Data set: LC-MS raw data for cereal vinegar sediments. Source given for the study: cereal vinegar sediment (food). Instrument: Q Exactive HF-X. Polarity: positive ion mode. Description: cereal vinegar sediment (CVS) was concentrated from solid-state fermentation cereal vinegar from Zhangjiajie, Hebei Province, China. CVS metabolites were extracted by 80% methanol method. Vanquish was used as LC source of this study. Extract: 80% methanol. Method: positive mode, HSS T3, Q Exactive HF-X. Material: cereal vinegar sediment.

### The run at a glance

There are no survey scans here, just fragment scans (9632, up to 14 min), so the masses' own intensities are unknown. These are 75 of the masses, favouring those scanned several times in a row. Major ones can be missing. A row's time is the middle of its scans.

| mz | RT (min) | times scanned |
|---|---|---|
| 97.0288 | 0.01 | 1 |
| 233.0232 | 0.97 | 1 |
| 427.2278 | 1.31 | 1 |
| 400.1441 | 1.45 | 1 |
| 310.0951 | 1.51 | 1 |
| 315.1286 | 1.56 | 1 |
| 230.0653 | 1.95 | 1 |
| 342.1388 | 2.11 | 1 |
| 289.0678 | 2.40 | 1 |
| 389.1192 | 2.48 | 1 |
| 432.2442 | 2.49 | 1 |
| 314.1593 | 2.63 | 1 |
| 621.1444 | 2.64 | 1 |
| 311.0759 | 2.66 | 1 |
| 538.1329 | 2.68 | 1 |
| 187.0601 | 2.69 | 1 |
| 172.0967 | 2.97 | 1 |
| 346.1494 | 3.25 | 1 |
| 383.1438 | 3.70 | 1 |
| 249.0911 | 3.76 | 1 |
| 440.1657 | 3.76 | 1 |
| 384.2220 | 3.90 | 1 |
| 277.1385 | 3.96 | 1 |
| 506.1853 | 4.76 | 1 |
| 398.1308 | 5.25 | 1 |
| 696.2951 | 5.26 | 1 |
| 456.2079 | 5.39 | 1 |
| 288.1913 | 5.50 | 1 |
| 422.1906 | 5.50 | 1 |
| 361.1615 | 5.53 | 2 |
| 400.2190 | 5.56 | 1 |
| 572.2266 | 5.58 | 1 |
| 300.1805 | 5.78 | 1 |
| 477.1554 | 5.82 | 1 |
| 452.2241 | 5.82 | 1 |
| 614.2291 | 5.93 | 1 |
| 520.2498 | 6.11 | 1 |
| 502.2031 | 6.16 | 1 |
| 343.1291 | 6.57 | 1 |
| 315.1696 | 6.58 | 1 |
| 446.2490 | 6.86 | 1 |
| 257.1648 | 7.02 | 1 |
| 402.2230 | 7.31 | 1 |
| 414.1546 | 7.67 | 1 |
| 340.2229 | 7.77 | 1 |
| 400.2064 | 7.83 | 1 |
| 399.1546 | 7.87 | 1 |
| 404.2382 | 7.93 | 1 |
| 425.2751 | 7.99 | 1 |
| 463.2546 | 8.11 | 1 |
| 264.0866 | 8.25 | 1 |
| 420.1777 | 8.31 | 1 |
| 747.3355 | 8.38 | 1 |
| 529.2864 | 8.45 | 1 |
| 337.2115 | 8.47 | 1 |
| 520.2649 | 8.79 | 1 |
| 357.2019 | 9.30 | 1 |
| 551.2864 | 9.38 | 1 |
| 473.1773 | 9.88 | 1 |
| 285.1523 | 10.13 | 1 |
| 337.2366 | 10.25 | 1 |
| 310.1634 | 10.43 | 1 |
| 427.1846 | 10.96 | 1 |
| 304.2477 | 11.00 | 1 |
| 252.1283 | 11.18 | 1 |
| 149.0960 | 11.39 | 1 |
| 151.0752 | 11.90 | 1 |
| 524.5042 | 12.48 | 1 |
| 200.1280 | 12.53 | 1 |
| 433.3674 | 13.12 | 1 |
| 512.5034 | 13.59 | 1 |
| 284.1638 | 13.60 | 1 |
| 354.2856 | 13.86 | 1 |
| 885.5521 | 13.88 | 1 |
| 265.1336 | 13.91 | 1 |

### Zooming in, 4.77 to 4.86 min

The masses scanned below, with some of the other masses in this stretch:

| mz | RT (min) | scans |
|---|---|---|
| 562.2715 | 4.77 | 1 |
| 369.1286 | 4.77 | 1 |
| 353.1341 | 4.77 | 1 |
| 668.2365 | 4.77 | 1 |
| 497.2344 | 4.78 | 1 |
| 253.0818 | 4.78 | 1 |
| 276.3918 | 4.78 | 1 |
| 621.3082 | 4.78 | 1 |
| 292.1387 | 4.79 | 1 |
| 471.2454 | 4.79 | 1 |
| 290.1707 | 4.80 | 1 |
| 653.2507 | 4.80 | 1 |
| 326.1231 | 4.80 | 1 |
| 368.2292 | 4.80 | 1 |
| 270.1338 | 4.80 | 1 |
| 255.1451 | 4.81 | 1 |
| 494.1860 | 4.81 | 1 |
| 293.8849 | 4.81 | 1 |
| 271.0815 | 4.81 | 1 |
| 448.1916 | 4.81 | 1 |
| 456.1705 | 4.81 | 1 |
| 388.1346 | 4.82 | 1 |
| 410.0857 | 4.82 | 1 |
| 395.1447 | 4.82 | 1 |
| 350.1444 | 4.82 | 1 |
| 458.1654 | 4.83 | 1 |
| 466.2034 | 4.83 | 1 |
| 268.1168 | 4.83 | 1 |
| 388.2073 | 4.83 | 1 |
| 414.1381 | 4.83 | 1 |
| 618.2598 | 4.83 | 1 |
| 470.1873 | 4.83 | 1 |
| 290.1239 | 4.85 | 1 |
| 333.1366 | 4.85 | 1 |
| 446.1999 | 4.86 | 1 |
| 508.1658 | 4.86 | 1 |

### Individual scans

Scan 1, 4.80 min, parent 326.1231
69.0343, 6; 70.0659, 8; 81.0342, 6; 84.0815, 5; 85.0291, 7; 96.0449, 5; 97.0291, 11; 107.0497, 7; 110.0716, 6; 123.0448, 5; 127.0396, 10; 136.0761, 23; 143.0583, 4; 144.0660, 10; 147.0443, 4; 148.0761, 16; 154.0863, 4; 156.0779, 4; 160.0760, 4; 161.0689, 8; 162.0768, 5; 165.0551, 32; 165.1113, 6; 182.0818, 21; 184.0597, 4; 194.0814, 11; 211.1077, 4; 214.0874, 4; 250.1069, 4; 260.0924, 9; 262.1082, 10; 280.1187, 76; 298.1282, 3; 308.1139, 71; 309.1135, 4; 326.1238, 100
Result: The ion is C15H20NO7+. (p = 1.00).
Peak assignments:
  m/z 69.0343 C4H5O+
  m/z 70.0659 C4H8N+
  m/z 81.0342 C5H5O+
  m/z 84.0815 C5H10N+
  m/z 85.0291 C4H5O2+
  m/z 96.0449 C5H6NO+
  m/z 97.0291 C5H5O2+
  m/z 107.0497 C7H7O+
  m/z 123.0448 C7H7O2+
  m/z 127.0396 C6H7O3+ (C9H13NO4 lost)
  m/z 136.0761 C8H10NO+ (C7H10O6 lost)
  m/z 144.0660 C6H10NO3+ (C9H10O4 lost)
  m/z 147.0443 C9H7O2+ (C6H13NO5 lost)
  m/z 148.0761 C9H10NO+ (C6H10O6 lost)
  m/z 154.0863 C8H12NO2+ (C7H8O5 lost)
  m/z 160.0760 C10H10NO+ (C5H10O6 lost)
  m/z 162.0768 C6H12NO4+ (C9H8O3 lost)
  m/z 165.0551 C9H9O3+ (C6H11NO4 lost)
  m/z 182.0818 C9H12NO3+ (C6H8O4 lost)
  m/z 194.0814 C10H12NO3+ (C5H8O4 lost)
  m/z 214.0874 C13H12NO2+
  m/z 260.0924 C14H14NO4+
  m/z 262.1082 C14H16NO4+ (CH2O2 + H2O lost)
  m/z 280.1187 C14H18NO5+ (CH2O2 lost)
  m/z 308.1139 C15H18NO6+ (H2O lost)
  m/z 326.1238 C15H20NO7+ (precursor)

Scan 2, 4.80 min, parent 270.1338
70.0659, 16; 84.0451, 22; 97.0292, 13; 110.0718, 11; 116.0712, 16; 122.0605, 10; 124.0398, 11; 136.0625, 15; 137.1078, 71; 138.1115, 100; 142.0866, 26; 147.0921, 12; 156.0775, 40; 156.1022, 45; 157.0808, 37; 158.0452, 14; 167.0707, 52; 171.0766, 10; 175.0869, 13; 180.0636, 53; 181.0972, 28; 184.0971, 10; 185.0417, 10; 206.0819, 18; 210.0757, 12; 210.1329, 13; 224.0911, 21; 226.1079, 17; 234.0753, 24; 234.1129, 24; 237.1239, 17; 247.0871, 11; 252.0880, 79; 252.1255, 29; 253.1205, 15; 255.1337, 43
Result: The ion is C13H20NO5+. This ion alone may not settle the call.

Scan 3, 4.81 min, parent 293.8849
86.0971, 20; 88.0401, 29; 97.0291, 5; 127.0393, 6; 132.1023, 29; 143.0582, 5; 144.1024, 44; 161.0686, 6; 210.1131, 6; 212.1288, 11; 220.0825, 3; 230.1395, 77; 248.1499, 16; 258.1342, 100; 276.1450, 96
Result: Small ions: 88.0401 C3H6NO2+, 86.0971 C5H12N+. Commonly read as 86.0971 (leucine or isoleucine immonium), though other structures fit. No confident formula. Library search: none.

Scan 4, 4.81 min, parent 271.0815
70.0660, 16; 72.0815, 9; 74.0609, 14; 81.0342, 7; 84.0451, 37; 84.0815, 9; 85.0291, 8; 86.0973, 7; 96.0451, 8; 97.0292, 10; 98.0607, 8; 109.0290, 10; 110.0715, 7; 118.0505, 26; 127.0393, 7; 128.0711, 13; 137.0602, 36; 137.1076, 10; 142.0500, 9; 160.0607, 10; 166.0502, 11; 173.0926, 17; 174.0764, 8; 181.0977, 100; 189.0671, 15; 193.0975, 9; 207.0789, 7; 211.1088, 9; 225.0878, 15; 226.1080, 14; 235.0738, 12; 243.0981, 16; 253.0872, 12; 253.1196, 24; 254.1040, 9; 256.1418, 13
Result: Small ions: 166.0502 C8H8NO3+, 142.0500 C6H8NO3+, 128.0711 C6H10NO2+, 127.0393 C6H7O3+, 118.0505 C4H8NO3+, 110.0715 C5H8N3+, 109.0290 C6H5O2+, 98.0607 C5H8NO+, 97.0292 C5H5O2+, 96.0451 C5H6NO+, 85.0291 C4H5O2+, 84.0815 C5H10N+, 84.0451 C4H6NO+, 81.0342 C5H5O+, 74.0609 C3H8NO+, 70.0660 C4H8N+. Commonly read as 84.0451 (glutamate or glutamine fragment), 70.0660 (proline immonium), though other structures fit. No confident formula. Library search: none.

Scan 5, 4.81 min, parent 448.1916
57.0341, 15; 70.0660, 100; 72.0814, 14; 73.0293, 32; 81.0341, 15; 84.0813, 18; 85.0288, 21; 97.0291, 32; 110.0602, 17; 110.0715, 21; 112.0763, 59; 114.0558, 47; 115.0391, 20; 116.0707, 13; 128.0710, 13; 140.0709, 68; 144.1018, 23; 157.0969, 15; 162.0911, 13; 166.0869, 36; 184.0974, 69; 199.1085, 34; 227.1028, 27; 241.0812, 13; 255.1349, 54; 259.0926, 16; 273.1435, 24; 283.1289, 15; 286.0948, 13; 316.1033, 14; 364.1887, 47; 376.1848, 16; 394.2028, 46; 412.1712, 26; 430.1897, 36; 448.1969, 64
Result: Small ions: 140.0709 C7H10NO2+, 128.0710 C6H10NO2+, 116.0707 C5H10NO2+, 115.0391 C5H7O3+, 114.0558 C5H8NO2+, 112.0763 C6H10NO+, 110.0715 C5H8N3+, 110.0602 C6H8NO+, 97.0291 C5H5O2+, 85.0288 C4H5O2+, 84.0813 C5H10N+, 81.0341 C5H5O+, 72.0814 C4H10N+, 70.0660 C4H8N+, 57.0341 C3H5O+. Commonly read as 110.0715 (histidine immonium), 84.0813 (lysine or pipecolate immonium), 70.0660 (proline immonium), though other structures fit. No confident formula. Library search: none.

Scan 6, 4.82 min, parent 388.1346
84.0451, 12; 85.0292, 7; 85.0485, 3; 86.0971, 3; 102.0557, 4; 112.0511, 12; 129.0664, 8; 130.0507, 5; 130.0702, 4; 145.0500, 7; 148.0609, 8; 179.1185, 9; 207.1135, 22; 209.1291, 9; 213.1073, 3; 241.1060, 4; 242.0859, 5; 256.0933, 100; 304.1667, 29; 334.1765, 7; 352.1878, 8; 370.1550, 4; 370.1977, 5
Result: Ion formula probably C15H22N3O9+. This ion alone may not settle the call. (p = 0.56).
Peak assignments:
  m/z 84.0451 C4H6NO+
  m/z 85.0292 C4H5O2+
  m/z 112.0511 C4H6N3O+
  m/z 129.0664 C5H9N2O2+
  m/z 130.0507 C5H8NO3+
  m/z 145.0500 C6H9O4+
  m/z 148.0609 C5H10NO4+
  m/z 179.1185 C10H15N2O+
  m/z 207.1135 C11H15N2O2+ (C4H7NO7 lost)
  m/z 209.1291 C11H17N2O2+ (C4H5NO7 lost)
  m/z 256.0933 C10H14N3O5+ (C5H8O4 lost)

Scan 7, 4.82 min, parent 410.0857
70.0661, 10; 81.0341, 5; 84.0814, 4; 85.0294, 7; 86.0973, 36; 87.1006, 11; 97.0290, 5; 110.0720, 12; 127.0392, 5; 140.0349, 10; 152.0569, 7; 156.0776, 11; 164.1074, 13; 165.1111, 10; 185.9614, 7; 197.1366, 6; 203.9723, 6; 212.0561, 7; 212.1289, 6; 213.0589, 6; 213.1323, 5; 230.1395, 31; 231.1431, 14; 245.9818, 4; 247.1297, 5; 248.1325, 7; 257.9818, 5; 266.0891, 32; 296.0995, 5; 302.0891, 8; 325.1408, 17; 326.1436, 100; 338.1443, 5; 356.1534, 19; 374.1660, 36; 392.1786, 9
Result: Small ions: 164.1074 C10H14NO+, 156.0776 C6H10N3O2+, 140.0349 C6H6NO3+, 127.0392 C6H7O3+, 110.0720 C5H8N3+, 86.0973 C5H12N+. Commonly read as 86.0973 (leucine or isoleucine immonium), though other structures fit. No confident formula. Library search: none.

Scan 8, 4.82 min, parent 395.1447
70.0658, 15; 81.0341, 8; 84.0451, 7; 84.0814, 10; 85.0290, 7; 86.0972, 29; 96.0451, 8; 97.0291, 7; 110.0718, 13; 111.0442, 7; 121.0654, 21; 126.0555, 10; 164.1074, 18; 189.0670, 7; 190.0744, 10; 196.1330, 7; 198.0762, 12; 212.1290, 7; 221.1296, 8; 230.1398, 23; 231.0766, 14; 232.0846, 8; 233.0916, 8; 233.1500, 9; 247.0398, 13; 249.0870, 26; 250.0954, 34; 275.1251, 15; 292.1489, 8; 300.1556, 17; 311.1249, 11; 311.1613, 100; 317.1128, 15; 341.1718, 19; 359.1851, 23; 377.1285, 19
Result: Neutral losses: C6H10O4 to 249.0870. Small ions: 164.1074 C10H14NO+, 126.0555 C6H8NO2+, 121.0654 C8H9O+, 111.0442 C6H7O2+, 110.0718 C5H8N3+, 97.0291 C5H5O2+, 96.0451 C5H6NO+, 86.0972 C5H12N+, 85.0290 C4H5O2+, 84.0814 C5H10N+, 84.0451 C4H6NO+, 81.0341 C5H5O+, 70.0658 C4H8N+. Commonly read as 86.0972 (leucine or isoleucine immonium), 70.0658 (proline immonium), though other structures fit. No confident formula. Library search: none.

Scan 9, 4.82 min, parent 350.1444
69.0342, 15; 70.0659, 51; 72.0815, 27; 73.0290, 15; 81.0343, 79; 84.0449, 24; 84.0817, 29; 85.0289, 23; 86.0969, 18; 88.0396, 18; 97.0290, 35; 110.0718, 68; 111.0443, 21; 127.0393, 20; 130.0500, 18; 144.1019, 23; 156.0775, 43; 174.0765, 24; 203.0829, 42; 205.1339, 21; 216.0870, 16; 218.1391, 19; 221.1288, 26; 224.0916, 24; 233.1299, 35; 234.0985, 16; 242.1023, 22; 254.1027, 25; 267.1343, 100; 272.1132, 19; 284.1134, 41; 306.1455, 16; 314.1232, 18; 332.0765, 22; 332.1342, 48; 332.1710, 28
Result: Ion formula probably C14H24NO9+. (p = 0.59).
Peak assignments:
  m/z 69.0342 C4H5O+
  m/z 70.0659 C4H8N+
  m/z 72.0815 C4H10N+
  m/z 73.0290 C3H5O2+
  m/z 81.0343 C5H5O+
  m/z 84.0449 C4H6NO+
  m/z 84.0817 C5H10N+
  m/z 85.0289 C4H5O2+
  m/z 86.0969 C5H12N+
  m/z 88.0396 C3H6NO2+
  m/z 97.0290 C5H5O2+
  m/z 111.0443 C6H7O2+
  m/z 127.0393 C6H7O3+
  m/z 130.0500 C5H8NO3+
  m/z 144.1019 C7H14NO2+
  m/z 174.0765 C7H12NO4+ (C7H12O5 lost)
  m/z 216.0870 C9H14NO5+ (C5H10O4 lost)
  m/z 218.1391 C10H20NO4+ (C4H4O5 lost)
  m/z 234.0985 C9H16NO6+ (C5H8O3 lost)
  m/z 254.1027 C12H16NO5+
  m/z 272.1132 C12H18NO6+ (C2H6O3 lost)
  m/z 284.1134 C13H18NO6+

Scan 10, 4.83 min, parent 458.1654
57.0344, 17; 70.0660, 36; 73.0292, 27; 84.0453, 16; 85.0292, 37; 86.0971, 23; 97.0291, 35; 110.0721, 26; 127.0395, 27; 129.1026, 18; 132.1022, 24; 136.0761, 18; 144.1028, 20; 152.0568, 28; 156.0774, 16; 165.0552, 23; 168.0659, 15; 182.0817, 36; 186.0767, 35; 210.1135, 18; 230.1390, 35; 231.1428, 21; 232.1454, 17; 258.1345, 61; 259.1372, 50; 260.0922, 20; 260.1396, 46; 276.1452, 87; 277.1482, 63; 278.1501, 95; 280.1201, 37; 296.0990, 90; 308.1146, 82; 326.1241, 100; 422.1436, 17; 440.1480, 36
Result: Neutral losses: C5H8O4 to 326.1241. Small ions: 168.0659 C8H10NO3+, 156.0774 C6H10N3O2+, 144.1028 C7H14NO2+, 136.0761 C8H10NO+, 132.1022 C6H14NO2+, 129.1026 C6H13N2O+, 127.0395 C6H7O3+, 110.0721 C5H8N3+, 97.0291 C5H5O2+, 86.0971 C5H12N+, 85.0292 C4H5O2+, 73.0292 C3H5O2+. Commonly read as 136.0761 (tyrosine immonium), 110.0721 (histidine immonium), 86.0971 (leucine or isoleucine immonium), though other structures fit. No confident formula. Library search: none.

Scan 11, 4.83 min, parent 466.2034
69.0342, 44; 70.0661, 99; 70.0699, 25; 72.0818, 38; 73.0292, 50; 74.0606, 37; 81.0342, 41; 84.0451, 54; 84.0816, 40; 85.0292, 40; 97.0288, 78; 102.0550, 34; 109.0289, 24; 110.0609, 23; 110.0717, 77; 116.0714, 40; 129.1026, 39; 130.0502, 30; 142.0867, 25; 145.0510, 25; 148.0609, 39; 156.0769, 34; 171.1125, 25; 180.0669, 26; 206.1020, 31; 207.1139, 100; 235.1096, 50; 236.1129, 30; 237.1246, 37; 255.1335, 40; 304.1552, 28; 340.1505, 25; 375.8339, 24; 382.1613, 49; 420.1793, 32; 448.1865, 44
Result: Small ions: 148.0609 C5H10NO4+, 142.0867 C7H12NO2+, 130.0502 C5H8NO3+, 129.1026 C6H13N2O+, 116.0714 C5H10NO2+, 110.0717 C5H8N3+, 110.0609 C6H8NO+, 109.0289 C6H5O2+, 102.0550 C4H8NO2+, 97.0288 C5H5O2+, 85.0292 C4H5O2+, 84.0816 C5H10N+, 84.0451 C4H6NO+, 81.0342 C5H5O+, 74.0606 C3H8NO+, 73.0292 C3H5O2+, 69.0342 C4H5O+. Commonly read as 110.0717 (histidine immonium), 84.0816 (lysine or pipecolate immonium), 84.0451 (glutamate or glutamine fragment), though other structures fit. No confident formula. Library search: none.

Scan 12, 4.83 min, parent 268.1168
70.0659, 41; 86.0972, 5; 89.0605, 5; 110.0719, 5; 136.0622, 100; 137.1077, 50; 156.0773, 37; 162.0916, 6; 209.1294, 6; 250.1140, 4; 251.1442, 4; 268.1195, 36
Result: Ion formula probably C13H18NO5+. This scan alone may not settle the call. Much of the strong signal is not assigned to this ion.

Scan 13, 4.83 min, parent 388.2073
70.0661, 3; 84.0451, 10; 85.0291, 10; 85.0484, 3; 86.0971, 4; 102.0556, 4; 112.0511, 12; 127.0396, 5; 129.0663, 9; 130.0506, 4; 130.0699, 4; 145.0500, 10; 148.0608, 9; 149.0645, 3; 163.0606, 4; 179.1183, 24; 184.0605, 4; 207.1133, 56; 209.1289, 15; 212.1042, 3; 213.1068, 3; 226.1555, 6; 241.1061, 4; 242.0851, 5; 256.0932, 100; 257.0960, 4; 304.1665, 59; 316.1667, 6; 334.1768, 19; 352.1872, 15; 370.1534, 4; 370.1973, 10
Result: Neutral losses: 2 H2O to 352.1872, 3 H2O to 334.1768. Small ions: 145.0500 C6H9O4+, 129.0663 C5H9N2O2+, 112.0511 C4H6N3O+, 85.0291 C4H5O2+, 84.0451 C4H6NO+. No confident formula. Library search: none.

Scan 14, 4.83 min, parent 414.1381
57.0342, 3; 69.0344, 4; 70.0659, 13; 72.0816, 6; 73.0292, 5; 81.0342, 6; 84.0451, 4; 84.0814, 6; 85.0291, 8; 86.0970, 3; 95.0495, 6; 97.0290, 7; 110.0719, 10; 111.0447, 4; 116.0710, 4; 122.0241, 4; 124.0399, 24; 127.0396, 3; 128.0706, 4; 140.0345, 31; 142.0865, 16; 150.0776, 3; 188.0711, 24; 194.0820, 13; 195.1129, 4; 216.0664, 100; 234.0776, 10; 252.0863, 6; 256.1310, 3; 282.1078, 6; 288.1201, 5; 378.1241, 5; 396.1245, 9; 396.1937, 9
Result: Tentative formulas, best first: C18H24NO10+ 0.56. Top candidate: [M+H]+ of C18H23NO10. Under C18H24NO10+: fragment formulas: 234.0776 C12H12NO4+, 216.0664 C12H10NO3+, 194.0820 C10H12NO3+, 188.0711 C11H10NO2+, 142.0865 C7H12NO2+, 140.0345 C6H6NO3+, 124.0399 C6H6NO2+, 111.0447 C6H7O2+, 97.0290 C5H5O2+, 95.0495 C6H7O+, 85.0291 C4H5O2+, 84.0814 C5H10N+, 84.0451 C4H6NO+, 81.0342 C5H5O+, 73.0292 C3H5O2+, 72.0816 C4H10N+, 70.0659 C4H8N+. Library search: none.

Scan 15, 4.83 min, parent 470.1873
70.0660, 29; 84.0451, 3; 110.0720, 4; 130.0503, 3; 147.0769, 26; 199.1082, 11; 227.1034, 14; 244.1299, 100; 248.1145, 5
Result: Small ions: 147.0769 C5H11N2O3+, 70.0660 C4H8N+. Commonly read as 70.0660 (proline immonium), though other structures fit. No confident formula. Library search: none.

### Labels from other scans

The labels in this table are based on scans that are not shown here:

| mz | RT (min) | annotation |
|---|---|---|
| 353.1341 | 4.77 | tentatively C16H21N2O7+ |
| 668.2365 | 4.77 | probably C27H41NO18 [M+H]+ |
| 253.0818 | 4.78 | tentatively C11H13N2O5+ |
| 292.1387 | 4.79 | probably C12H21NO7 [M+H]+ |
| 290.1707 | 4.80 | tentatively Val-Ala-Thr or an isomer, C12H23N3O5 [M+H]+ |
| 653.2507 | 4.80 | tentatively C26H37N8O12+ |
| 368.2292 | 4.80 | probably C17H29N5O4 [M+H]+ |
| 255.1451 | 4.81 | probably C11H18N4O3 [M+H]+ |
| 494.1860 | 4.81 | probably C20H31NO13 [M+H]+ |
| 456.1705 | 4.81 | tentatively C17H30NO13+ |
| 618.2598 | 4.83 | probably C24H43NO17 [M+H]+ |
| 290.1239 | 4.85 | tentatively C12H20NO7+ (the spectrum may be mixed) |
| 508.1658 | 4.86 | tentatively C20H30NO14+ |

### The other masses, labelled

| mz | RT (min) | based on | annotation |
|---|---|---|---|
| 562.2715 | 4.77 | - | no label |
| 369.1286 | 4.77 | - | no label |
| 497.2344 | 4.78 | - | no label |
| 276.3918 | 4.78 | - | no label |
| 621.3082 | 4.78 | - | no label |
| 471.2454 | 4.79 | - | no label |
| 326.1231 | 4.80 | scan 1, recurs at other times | C15H20NO7+ (perhaps background, or a peak's tail) |
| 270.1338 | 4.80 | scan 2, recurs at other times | probably C13H20NO5+ (perhaps background, or a peak's tail) |
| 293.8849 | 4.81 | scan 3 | no label |
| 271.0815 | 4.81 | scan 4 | no label |
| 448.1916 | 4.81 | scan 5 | no label |
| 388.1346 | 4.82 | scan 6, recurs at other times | tentatively C15H22N3O9+ (perhaps background, or a peak's tail) |
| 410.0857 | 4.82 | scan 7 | no label |
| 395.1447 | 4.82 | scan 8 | no label |
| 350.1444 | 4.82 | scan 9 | tentatively C14H24NO9+ |
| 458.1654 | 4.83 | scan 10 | no label |
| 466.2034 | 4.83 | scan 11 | no label |
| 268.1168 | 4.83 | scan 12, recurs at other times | tentatively C13H18NO5+ (the spectrum may be mixed) (perhaps background, or a peak's tail) |
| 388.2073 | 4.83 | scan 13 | no label |
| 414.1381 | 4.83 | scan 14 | no label |
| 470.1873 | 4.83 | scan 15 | no label |
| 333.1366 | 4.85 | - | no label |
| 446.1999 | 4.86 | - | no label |